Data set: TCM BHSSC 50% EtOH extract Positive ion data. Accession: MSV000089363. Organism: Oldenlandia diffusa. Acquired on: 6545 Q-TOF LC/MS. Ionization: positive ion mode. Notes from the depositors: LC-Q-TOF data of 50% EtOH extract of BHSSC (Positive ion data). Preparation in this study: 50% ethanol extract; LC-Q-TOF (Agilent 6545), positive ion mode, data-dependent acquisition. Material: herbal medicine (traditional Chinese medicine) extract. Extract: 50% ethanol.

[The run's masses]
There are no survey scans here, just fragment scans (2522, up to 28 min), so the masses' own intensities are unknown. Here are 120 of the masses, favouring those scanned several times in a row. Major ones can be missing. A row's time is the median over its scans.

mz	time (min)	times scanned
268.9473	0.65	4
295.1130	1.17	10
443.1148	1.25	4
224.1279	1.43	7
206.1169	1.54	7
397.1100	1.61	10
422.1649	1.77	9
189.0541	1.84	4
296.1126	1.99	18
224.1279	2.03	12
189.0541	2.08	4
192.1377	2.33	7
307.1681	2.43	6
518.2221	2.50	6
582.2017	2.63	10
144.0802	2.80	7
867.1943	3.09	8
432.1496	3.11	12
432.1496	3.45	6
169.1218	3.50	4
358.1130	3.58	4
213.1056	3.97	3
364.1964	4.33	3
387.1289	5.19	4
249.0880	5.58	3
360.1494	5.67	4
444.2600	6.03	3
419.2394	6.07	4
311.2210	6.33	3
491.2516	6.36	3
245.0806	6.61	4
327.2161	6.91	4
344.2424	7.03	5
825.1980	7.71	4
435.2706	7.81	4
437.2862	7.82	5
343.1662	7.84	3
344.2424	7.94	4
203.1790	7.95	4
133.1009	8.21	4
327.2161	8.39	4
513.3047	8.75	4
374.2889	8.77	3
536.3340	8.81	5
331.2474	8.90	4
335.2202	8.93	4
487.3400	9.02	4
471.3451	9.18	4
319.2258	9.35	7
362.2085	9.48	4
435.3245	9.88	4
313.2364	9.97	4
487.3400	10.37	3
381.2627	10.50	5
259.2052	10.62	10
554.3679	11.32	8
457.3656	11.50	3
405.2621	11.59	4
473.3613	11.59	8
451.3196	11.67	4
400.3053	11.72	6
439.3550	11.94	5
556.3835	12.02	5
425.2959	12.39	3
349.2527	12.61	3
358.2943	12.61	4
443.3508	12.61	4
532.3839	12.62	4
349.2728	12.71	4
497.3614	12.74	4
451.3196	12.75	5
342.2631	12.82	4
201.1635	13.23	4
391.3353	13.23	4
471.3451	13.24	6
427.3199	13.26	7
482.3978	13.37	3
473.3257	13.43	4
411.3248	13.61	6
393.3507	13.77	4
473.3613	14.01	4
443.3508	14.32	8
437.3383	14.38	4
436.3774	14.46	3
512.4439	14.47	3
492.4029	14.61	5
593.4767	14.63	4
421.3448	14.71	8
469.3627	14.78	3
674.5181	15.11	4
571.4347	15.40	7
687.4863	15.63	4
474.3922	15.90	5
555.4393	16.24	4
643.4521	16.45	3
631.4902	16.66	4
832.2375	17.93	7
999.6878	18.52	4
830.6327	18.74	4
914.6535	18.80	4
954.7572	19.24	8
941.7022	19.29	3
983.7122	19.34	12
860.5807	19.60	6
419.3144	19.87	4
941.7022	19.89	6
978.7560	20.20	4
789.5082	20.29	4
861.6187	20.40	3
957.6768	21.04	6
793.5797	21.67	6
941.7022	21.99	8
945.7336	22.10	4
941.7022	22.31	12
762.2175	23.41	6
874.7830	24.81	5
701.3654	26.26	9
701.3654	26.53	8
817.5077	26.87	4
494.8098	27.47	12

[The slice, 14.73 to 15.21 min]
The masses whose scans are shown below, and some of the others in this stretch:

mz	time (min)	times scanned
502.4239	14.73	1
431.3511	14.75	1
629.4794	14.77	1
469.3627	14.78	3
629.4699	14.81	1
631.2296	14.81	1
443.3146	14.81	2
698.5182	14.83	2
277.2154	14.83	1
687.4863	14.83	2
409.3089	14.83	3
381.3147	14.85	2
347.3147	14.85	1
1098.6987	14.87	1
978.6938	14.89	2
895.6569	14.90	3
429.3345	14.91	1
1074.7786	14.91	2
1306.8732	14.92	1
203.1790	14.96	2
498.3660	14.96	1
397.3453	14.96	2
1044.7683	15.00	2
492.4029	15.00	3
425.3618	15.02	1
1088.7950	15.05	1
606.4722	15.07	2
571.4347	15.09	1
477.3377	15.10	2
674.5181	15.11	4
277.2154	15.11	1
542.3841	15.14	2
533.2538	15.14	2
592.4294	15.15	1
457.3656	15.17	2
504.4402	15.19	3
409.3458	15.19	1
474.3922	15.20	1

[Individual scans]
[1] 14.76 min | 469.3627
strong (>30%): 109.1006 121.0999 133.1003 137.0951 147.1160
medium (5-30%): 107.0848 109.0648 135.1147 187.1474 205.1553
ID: Ranked ion formulas (unconfirmed): C26H49N2O5+ 0.50. Under C26H49N2O5+: peaks explained: 205.1553 C9H21N2O3+, 187.1474 C14H19+, 147.1160 C11H15+, 137.0951 C9H13O+, 109.1006 C8H13+, 109.0648 C7H9O+, 107.0848 C8H11+.

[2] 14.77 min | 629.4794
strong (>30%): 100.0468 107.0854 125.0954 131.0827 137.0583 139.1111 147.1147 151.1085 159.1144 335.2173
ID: Fragments with one fitting formula: 107.0854 C8H11+.

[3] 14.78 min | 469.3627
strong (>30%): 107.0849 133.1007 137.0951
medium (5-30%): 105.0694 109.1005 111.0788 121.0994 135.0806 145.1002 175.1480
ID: Ranked ion formulas (unconfirmed): C26H49N2O5+ 0.54. Under C26H49N2O5+: assigned ions: 175.1480 C13H19+, 145.1002 C11H13+, 137.0951 C9H13O+, 135.0806 C9H11O+, 111.0788 C7H11O+, 109.1005 C8H13+, 107.0849 C8H11+, 105.0694 C8H9+. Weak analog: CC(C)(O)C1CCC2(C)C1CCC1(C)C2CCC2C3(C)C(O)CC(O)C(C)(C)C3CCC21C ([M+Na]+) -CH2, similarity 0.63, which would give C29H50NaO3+.

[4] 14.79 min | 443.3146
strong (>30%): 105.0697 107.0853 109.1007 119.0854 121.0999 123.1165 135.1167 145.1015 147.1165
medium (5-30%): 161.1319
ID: Ion C28H43O4+; neutral C28H42O4, RDBE 8; structure open.
Fragment ions: 105.0697 = C8H9+; 107.0853 = C8H11+; 109.1007 = C8H13+; 119.0854 = C9H11+; 123.1165 = C9H15+; 135.1167 = C10H15+; 145.1015 = C11H13+; 147.1165 = C11H15+; 161.1319 = C12H17+

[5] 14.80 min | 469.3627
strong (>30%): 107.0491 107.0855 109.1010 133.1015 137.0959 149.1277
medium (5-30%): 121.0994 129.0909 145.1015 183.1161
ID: Fragments with one fitting formula: 145.1015 C11H13+, 109.1010 C8H13+, 107.0855 C8H11+. Ranked ion formulas (unconfirmed): C26H49N2O5+ 0.43.

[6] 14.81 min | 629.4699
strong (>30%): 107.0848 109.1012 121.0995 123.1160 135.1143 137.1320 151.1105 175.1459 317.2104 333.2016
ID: Fragments with one fitting formula: 137.1320 C10H17+, 109.1012 C8H13+.

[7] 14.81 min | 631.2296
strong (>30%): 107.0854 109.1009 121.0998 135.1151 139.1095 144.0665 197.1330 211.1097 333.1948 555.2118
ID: Fragments with one fitting formula: 109.1009 C8H13+, 107.0854 C8H11+.

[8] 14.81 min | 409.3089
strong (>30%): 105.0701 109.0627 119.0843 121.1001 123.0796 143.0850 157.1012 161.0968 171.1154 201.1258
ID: Fragments with one fitting formula: 157.1012 C12H13+, 143.0850 C11H11+, 105.0701 C8H9+.

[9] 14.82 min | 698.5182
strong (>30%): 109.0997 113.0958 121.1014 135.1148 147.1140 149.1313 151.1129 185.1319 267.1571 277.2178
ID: Unassigned.

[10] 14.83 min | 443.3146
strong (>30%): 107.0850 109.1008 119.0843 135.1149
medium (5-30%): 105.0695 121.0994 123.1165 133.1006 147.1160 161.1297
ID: Formula C28H42O4 ([M+H]+), rings plus double bonds: 8. No structure assigned.
Fragment ions: 105.0695 = C8H9+; 107.0850 = C8H11+; 109.1008 = C8H13+; 119.0843 = C9H11+; 123.1165 = C9H15+; 135.1149 = C10H15+; 147.1160 = C11H15+

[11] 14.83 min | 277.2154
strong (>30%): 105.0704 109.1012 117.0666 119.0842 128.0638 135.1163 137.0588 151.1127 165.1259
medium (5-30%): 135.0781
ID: Best ion formula, uncertain: C18H29O2+. Estimated probability 0.68.
Fragment ions: 105.0704 = C8H9+; 109.1012 = C8H13+; 119.0842 = C9H11+; 135.1163 = C10H15+; 137.0588 = C8H9O2+; 165.1259 = C11H17O+
Candidates for C18H28O2 [M+H]+, with the chance of each: 12-Phenyldodecanoic acid, O=C(O)CCCCCCCCCCCc1ccccc1, p=15%; something else, p=85%

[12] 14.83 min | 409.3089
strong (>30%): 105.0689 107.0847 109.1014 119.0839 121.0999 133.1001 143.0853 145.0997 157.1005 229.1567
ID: Best ion formula, uncertain: C28H41O2+. The call may need more than this one scan. Estimated probability 0.57.
Fragment ions: 105.0689 = C8H9+; 107.0847 = C8H11+; 109.1014 = C8H13+; 119.0839 = C9H11+; 143.0853 = C11H11+; 145.0997 = C11H13+; 157.1005 = C12H13+; 229.1567 = C16H21O+

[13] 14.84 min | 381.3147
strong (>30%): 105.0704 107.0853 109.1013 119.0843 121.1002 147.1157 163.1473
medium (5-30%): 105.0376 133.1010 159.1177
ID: Best ion formula, uncertain: C27H41O+. Estimated probability 0.57.
Fragment ions: 105.0704 = C8H9+; 107.0853 = C8H11+; 109.1013 = C8H13+; 119.0843 = C9H11+; 147.1157 = C11H15+; 163.1473 = C12H19+

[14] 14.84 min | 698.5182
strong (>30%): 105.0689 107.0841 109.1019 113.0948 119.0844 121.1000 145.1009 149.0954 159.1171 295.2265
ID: Fragments with one fitting formula: 159.1171 C12H15+, 145.1009 C11H13+, 109.1019 C8H13+. Ranked ion formulas (unconfirmed): C39H72NO9+ 0.37.

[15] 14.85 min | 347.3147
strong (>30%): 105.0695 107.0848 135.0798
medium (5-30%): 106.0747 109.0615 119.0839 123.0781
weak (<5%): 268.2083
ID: Ranked ion formulas (unconfirmed): C20H43O4+ 0.56. The first would be C20H42O4 as [M+H]+. Under C20H43O4+: assigned ions: 119.0839 C9H11+, 107.0848 C8H11+, 105.0695 C8H9+.

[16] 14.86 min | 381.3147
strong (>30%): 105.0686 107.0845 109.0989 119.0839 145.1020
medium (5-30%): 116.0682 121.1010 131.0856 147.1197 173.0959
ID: Best ion formula, uncertain: C27H41O+. Estimated probability 0.75.
Fragment ions: 105.0686 = C8H9+; 107.0845 = C8H11+; 119.0839 = C9H11+; 131.0856 = C10H11+; 145.1020 = C11H13+; 173.0959 = C12H13O+
Candidates for C27H44O3 [M+H-2H2O]+, with the chance of each: Secalciferol, C=C1CCC(O)CC1=CC=C1CCCC2(C)C1CCC2C(C)CCC(O)C(C)(C)O, p=23%; something else, p=77%

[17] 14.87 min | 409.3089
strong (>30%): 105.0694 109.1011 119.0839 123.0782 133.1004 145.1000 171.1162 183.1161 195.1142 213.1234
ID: Best ion formula, uncertain: C28H41O2+. The call may need more than this one scan. Estimated probability 0.53.
Fragment ions: 105.0694 = C8H9+; 109.1011 = C8H13+; 119.0839 = C9H11+; 145.1000 = C11H13+; 171.1162 = C13H15+; 183.1161 = C14H15+

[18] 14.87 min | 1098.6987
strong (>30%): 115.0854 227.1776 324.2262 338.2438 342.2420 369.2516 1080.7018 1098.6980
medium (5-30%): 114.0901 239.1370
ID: Fragments with one fitting formula: 115.0854 C5H11N2O+.

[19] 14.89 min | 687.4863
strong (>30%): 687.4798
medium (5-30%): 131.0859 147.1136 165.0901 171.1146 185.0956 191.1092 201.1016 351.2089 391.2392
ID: Fragments with one fitting formula: 131.0859 C10H11+.

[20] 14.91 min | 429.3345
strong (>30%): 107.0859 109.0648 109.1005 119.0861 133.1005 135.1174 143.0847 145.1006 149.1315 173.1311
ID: Fragments with one fitting formula: 145.1006 C11H13+, 135.1174 C10H15+, 119.0861 C9H11+, 107.0859 C8H11+.

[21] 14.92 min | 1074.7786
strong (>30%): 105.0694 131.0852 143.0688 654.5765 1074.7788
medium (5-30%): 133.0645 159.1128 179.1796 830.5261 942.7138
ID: Fragments with one fitting formula: 131.0852 C10H11+, 105.0694 C8H9+.

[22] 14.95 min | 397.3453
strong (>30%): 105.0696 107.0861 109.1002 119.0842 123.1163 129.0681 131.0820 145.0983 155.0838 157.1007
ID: Best ion formula, uncertain: C28H45O+. Estimated probability 0.78.
Fragment ions: 105.0696 = C8H9+; 107.0861 = C8H11+; 109.1002 = C8H13+; 119.0842 = C9H11+; 123.1163 = C9H15+; 129.0681 = C10H9+; 155.0838 = C12H11+; 157.1007 = C12H13+
Candidates for C28H44O [M+H]+, with the chance of each: ergosta-5,7,24(28)-trien-3beta-ol, C=C(CCC(C)C1CCC2C3=CC=C4CC(O)CCC4(C)C3CCC21C)C(C)C, p=23%; Vitamin D2, C=C1CCC(O)CC1=CC=C1CCCC2(C)C1CCC2C(C)C=CC(C)C(C)C, p=4%; something else, p=73%

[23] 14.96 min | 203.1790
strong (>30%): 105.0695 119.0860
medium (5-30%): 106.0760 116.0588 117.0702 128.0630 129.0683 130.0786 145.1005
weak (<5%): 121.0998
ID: The ion is C15H23+. Estimated probability 0.99.
Fragment ions: 105.0695 = C8H9+ loss of C7H14; 117.0702 = C9H9+ loss of C6H14; 119.0860 = C9H11+ loss of C6H12; 145.1005 = C11H13+ loss of C4H10

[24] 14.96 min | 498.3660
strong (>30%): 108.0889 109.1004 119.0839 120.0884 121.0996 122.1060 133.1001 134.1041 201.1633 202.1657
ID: No confident match or formula.

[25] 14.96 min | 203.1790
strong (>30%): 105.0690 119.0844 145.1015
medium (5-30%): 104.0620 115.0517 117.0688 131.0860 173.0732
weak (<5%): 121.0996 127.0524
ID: The ion is C15H23+. This scan alone may not settle the call. Estimated probability 0.97.
Fragment ions: 105.0690 = C8H9+ loss of C7H14; 117.0688 = C9H9+ loss of C6H14; 119.0844 = C9H11+ loss of C6H12; 131.0860 = C10H11+ loss of C5H12; 145.1015 = C11H13+ loss of C4H10

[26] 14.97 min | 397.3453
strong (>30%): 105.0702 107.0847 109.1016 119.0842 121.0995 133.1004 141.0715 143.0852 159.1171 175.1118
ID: Best ion formula, uncertain: C28H45O+. Estimated probability 0.85. Class: Steroids and steroid derivatives.
Fragment ions: 105.0702 = C8H9+; 107.0847 = C8H11+; 109.1016 = C8H13+; 119.0842 = C9H11+; 143.0852 = C11H11+; 159.1171 = C12H15+; 175.1118 = C12H15O+
Candidates for C28H44O [M+H]+, with the chance of each: ergosta-5,7,24(28)-trien-3beta-ol, C=C(CCC(C)C1CCC2C3=CC=C4CC(O)CCC4(C)C3CCC21C)C(C)C, p=23%; Vitamin D2, C=C1CCC(O)CC1=CC=C1CCCC2(C)C1CCC2C(C)C=CC(C)C(C)C, p=7%; C=C1C(O)CCC2(C)C1CCC1=C3CCC(C(C)CCC=C(C)C)C3(C)CCC12, p=4%; something else, p=66%

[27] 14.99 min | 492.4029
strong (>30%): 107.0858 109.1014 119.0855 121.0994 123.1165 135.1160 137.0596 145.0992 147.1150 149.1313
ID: Best ion formula, uncertain: C30H54NO4+. Estimated probability 0.57.
Fragment ions: 107.0858 = C8H11+; 109.1014 = C8H13+; 119.0855 = C9H11+; 123.1165 = C9H15+; 135.1160 = C10H15+; 137.0596 = C8H9O2+; 147.1150 = C11H15+; 149.1313 = C11H17+

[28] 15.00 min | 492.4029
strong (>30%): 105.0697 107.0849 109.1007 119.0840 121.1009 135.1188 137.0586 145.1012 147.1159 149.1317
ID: Fragments with one fitting formula: 149.1317 C11H17+, 145.1012 C11H13+, 109.1007 C8H13+, 105.0697 C8H9+.

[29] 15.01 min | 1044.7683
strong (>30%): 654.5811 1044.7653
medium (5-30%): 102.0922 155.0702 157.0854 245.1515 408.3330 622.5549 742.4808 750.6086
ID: Fragments with one fitting formula: 102.0922 C5H12NO+.

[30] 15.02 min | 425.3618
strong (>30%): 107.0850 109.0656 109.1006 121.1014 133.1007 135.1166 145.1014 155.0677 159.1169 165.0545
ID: Ranked ion formulas (unconfirmed): C26H49O4+ 0.72. The first would be C26H48O4 as [M+H]+. Under C26H49O4+: fragment formulas: 159.1169 C12H15+, 145.1014 C11H13+, 135.1166 C10H15+, 109.1006 C8H13+, 109.0656 C7H9O+, 107.0850 C8H11+.

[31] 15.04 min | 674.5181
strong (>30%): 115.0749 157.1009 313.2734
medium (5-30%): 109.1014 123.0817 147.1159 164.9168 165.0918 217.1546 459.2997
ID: Fragments with one fitting formula: 157.1009 C12H13+, 109.1014 C8H13+.

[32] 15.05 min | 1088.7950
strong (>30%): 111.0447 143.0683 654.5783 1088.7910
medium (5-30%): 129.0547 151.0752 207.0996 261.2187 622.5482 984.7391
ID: Fragments with one fitting formula: 111.0447 C6H7O2+.

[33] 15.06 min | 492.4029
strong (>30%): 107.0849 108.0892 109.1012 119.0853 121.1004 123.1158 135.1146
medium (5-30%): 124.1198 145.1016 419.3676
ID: Best ion formula, uncertain: C30H54NO4+. Estimated probability 0.57.
Fragment ions: 107.0849 = C8H11+; 109.1012 = C8H13+; 119.0853 = C9H11+; 123.1158 = C9H15+; 145.1016 = C11H13+

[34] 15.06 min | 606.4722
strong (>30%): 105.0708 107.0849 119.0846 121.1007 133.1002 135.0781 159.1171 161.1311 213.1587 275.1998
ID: Fragments with one fitting formula: 159.1171 C12H15+.

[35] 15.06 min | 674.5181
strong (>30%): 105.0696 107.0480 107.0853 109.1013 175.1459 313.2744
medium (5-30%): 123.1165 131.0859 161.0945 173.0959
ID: Fragments with one fitting formula: 131.0859 C10H11+, 123.1165 C9H15+, 109.1013 C8H13+, 107.0853 C8H11+, 105.0696 C8H9+.

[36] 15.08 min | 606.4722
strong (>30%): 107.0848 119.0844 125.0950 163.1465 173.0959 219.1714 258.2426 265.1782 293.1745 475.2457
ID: Best ion formula, uncertain: C36H64NO6+. Estimated probability 0.57.
Fragment ions: 107.0848 = C8H11+; 119.0844 = C9H11+; 125.0950 = C8H13O+; 163.1465 = C12H19+; 173.0959 = C12H13O+; 258.2426 = C15H32NO2+; 265.1782 = C16H25O3+; 293.1745 = C17H25O4+

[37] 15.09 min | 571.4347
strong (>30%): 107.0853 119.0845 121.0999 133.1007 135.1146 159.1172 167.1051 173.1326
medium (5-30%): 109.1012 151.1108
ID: Fragments with one fitting formula: 173.1326 C13H17+, 159.1172 C12H15+, 109.1012 C8H13+, 107.0853 C8H11+. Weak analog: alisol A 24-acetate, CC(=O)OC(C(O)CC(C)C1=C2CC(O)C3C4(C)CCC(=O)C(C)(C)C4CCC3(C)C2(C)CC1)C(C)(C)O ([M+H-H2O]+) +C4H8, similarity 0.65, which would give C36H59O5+.

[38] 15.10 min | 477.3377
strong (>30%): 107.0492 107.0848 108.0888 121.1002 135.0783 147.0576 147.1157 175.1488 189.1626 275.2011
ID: Best ion formula, uncertain: C30H46NaO3+. Another ion of the same compound would help confirm this. Estimated probability 0.87.
Fragment ions: 107.0492 = C7H7O+; 107.0848 = C8H11+; 135.0783 = C7H12NaO+; 147.1157 = C11H15+; 175.1488 = C13H19+; 189.1626 = C14H21+; 275.2011 = C18H27O2+

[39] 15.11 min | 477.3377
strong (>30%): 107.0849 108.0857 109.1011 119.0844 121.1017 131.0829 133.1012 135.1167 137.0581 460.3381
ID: Best ion formula, uncertain: C30H46NaO3+. Another ion of the same compound would help confirm this. Estimated probability 0.87.
Fragment ions: 107.0849 = C8H11+; 109.1011 = C8H13+; 119.0844 = C9H11+; 135.1167 = C10H15+

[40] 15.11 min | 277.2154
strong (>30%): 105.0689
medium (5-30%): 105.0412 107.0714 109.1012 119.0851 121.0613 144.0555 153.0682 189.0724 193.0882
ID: Fragments with one fitting formula: 119.0851 C9H11+, 109.1012 C8H13+. Ranked ion formulas (unconfirmed): C18H29O2+ 0.42.

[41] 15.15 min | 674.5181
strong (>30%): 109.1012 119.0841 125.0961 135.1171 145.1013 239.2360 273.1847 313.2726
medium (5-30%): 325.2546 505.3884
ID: Fragments with one fitting formula: 145.1013 C11H13+, 135.1171 C10H15+, 109.1012 C8H13+.

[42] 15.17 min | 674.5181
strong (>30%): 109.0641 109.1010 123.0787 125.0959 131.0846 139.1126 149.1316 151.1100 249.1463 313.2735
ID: Fragments with one fitting formula: 139.1126 C9H15O+, 109.1010 C8H13+.

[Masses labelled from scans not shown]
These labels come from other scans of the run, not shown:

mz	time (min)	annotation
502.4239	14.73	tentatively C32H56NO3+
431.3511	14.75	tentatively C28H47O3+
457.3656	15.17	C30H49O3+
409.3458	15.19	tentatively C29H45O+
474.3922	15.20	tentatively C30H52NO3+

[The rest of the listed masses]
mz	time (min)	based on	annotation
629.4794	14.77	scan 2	unassigned
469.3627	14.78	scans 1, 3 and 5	unassigned
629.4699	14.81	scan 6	unassigned
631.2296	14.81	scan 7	unassigned
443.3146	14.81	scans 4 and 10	probably C28H42O4 [M+H]+
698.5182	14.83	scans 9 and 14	unassigned
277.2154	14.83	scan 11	tentatively C18H29O2+
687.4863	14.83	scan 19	unassigned
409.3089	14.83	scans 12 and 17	tentatively C28H41O2+
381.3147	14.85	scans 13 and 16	tentatively C27H41O+
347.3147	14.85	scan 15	unassigned
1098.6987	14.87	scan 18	unassigned
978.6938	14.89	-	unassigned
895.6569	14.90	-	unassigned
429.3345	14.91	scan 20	unassigned
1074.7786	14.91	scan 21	unassigned
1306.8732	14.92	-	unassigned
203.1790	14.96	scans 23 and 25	C15H23+
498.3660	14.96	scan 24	unassigned
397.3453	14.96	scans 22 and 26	tentatively C28H45O+
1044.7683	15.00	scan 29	unassigned
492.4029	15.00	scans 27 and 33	tentatively C30H54NO4+
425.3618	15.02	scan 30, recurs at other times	unassigned (perhaps background, or a peak's tail)
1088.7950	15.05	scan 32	unassigned
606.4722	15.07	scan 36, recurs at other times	tentatively C36H64NO6+ (perhaps background, or a peak's tail)
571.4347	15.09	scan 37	unassigned
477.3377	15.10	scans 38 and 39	tentatively C30H46NaO3+
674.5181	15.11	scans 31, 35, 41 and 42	unassigned
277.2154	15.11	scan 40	unassigned
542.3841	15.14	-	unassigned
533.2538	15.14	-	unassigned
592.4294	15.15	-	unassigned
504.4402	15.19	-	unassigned